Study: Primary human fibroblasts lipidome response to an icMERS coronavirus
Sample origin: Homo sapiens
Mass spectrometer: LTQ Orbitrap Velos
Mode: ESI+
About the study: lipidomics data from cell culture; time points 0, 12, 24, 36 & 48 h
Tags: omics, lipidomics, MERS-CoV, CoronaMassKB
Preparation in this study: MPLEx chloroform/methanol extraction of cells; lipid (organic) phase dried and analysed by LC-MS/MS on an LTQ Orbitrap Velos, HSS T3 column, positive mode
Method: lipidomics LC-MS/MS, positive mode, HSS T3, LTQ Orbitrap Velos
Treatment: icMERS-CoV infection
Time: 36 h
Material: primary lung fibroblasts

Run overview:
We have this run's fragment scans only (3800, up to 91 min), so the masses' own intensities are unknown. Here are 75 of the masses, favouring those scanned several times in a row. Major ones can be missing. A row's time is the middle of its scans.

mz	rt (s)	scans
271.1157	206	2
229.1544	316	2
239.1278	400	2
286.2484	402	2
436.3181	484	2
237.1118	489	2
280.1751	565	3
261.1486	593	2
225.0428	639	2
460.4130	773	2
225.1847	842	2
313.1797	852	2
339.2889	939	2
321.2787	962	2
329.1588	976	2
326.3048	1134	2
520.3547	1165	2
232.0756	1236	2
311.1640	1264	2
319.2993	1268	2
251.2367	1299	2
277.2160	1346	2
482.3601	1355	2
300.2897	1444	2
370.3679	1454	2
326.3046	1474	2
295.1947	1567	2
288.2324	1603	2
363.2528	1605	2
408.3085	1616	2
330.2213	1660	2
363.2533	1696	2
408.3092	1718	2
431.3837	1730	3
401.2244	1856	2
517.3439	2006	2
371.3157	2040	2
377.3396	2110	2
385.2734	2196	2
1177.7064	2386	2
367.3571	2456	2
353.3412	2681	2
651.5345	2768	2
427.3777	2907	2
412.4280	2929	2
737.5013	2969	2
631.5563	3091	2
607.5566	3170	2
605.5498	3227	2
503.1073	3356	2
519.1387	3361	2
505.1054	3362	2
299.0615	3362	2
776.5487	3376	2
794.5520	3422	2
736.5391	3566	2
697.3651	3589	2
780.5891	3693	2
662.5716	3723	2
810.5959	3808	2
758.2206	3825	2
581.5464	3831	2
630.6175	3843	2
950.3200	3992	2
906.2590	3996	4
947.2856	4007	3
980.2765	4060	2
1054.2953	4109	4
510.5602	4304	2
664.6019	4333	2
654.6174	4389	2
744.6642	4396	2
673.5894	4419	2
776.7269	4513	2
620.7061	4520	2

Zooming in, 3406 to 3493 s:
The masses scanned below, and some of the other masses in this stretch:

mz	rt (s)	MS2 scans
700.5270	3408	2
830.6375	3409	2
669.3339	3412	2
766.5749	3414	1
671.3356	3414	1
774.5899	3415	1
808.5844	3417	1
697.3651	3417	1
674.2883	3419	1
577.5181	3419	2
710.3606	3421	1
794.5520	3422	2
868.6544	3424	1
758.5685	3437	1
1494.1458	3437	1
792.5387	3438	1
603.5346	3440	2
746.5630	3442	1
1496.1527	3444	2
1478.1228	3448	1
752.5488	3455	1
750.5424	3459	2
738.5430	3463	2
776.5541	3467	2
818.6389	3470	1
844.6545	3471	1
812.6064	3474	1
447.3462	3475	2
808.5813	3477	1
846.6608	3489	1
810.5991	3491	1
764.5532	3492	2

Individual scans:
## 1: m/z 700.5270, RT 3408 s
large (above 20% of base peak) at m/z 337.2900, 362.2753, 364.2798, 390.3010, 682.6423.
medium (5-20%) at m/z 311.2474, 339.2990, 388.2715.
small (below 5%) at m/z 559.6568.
Ion formula C39H75NO7P+; adduct and structure open. This scan alone may not settle the call.

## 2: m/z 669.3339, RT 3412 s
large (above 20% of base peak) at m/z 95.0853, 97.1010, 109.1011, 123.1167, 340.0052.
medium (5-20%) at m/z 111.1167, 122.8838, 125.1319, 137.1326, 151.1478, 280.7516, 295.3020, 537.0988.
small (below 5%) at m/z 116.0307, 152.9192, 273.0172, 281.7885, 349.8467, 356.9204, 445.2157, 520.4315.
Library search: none. Formula: undetermined. By mass alone: 151.1478 C11H19+, 137.1326 C10H17+, 125.1319 C9H17+, 123.1167 C9H15+, 111.1167 C8H15+, 109.1011 C8H13+, 97.1010 C7H13+, 95.0853 C7H11+.

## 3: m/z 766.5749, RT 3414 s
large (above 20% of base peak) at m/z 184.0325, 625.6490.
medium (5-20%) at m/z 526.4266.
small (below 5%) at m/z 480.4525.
Best ion formula, uncertain: C44H81NO7P+. This ion alone may not settle the call.

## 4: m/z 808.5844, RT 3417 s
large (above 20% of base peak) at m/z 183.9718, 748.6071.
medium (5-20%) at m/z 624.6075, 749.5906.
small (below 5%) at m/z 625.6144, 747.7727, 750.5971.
Best ion formula, uncertain: C46H83NO8P+. Much of the strong signal is not assigned to this ion.

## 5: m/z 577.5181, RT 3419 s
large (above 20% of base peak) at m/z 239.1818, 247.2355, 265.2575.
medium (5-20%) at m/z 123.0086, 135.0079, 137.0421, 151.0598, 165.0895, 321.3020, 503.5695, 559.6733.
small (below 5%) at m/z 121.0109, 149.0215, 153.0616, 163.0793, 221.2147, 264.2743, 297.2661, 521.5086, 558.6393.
Best ion formula, uncertain: C37H69O4+.

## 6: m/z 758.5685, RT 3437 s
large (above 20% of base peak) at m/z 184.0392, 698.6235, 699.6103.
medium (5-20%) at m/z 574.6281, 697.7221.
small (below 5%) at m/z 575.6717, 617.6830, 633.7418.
Best ion formula, uncertain: C42H81NO8P+. Class: Glycerophospholipids. This scan alone may not settle the call.
Assigned peaks: 184.0392 = C11H6NO2+; 574.6281 = C40H80N+

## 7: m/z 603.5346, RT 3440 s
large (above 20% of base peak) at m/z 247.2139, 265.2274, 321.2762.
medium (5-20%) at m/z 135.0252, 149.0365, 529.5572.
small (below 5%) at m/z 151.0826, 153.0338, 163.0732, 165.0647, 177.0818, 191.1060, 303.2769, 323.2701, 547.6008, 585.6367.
Best ion formula, uncertain: C39H71O4+. This scan alone may not settle the call.

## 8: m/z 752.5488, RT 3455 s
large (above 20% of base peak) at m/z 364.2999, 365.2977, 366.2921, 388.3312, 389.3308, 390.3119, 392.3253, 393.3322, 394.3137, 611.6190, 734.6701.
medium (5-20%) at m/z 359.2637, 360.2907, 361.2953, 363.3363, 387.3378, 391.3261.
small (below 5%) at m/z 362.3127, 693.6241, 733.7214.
Best ion formula, uncertain: C43H77NO7P+. The selected precursor is its M+2 isotope peak.

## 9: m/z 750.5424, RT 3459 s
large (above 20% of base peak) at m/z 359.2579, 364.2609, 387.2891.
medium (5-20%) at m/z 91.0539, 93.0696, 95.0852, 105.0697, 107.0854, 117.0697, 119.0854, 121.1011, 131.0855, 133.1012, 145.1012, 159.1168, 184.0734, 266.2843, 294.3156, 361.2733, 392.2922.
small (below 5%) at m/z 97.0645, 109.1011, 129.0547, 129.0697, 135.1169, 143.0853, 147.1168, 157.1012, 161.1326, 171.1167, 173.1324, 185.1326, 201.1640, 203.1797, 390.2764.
Ion formula C43H77NO7P+; adduct and structure open. Class: Glycerophospholipids.
Assigned peaks: 91.0539 = C7H7+; 93.0696 = C7H9+; 95.0852 = C7H11+; 105.0697 = C8H9+; 107.0854 = C8H11+; 109.1011 = C8H13+; 117.0697 = C9H9+; 119.0854 = C9H11+; 121.1011 = C9H13+; 129.0547 = C6H9O3+; 131.0855 = C10H11+; 133.1012 = C10H13+; 135.1169 = C10H15+; 145.1012 = C11H13+; 147.1168 = C11H15+; 159.1168 = C12H15+; 184.0734 = C5H15NO4P+; 201.1640 = C15H21+; 266.2843 = C18H36N+; 294.3156 = C20H40N+; 359.2579 = C23H35O3+; 361.2733 = C23H37O3+; 364.2609 = C18H39NO4P+; 387.2891 = C25H39O3+; 392.2922 = C20H43NO4P+

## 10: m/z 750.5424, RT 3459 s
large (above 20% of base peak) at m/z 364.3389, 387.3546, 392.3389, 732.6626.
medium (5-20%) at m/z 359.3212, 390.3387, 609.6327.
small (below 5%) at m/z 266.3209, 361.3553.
Ion formula C43H77NO7P+; adduct and structure open. This scan alone may not settle the call. Much of the strong signal is not assigned to this ion.

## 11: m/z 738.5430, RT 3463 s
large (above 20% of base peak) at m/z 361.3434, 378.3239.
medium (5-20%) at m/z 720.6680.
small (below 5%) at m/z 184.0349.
Ion formula C42H77NO7P+; adduct and structure open. This scan alone may not settle the call.

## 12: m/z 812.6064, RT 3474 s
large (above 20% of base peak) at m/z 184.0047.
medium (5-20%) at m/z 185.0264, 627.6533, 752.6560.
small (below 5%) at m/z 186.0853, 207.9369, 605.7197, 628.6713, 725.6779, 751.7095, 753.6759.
Best ion formula, uncertain: C46H85NO8P+. The selected precursor is its M+2 isotope peak.

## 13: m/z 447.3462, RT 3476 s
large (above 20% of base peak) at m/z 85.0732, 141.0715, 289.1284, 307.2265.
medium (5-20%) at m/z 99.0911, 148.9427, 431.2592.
Best ion formula, uncertain: C28H47O4+. Much of the strong signal is not assigned to this ion.

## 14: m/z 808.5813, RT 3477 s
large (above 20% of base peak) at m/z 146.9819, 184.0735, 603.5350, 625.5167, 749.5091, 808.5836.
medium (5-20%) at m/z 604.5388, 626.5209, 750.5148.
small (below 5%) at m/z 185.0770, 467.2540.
Best ion formula, uncertain: C44H84NNaO8P+. Class: Glycerophospholipids. This scan alone may not settle the call.
Assigned peaks: 146.9819 = C2H5NaO4P+; 467.2540 = C23H41NaO6P+; 603.5350 = C39H71O4+; 749.5091 = C41H75NaO8P+ loss of C3H9N; 808.5836 = C44H84NNaO8P+ (precursor)

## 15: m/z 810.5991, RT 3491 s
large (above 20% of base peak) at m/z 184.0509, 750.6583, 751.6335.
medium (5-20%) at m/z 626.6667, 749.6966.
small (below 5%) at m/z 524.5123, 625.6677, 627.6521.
Ion formula C46H85NO8P+; adduct and structure open.

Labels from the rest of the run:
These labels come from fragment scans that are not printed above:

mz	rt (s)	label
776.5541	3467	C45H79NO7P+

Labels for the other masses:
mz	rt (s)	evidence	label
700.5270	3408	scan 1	probably C39H75NO7P+
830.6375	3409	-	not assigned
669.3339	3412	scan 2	not assigned
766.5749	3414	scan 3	tentatively C44H81NO7P+
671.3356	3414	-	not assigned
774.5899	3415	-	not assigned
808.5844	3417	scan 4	tentatively C46H83NO8P+ (the spectrum may be mixed)
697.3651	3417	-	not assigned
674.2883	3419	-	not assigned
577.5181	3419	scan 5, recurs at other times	tentatively C37H69O4+ (perhaps background, or a peak's tail)
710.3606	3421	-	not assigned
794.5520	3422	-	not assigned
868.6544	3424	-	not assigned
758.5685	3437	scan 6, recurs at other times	tentatively C42H81NO8P+ (perhaps background, or a peak's tail)
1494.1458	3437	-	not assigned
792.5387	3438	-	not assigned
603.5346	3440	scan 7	tentatively C39H71O4+
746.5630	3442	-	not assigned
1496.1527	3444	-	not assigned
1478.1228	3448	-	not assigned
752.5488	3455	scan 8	perhaps an isotope peak of C43H77NO7P+
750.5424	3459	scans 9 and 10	C43H77NO7P+
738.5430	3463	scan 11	probably C42H77NO7P+
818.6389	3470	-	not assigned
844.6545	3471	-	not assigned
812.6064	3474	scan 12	perhaps an isotope peak of C46H85NO8P+
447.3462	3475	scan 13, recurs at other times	tentatively C28H47O4+ (the spectrum may be mixed) (perhaps background, or a peak's tail)
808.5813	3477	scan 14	tentatively C44H84NNaO8P+
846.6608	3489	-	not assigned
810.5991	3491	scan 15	probably C46H85NO8P+
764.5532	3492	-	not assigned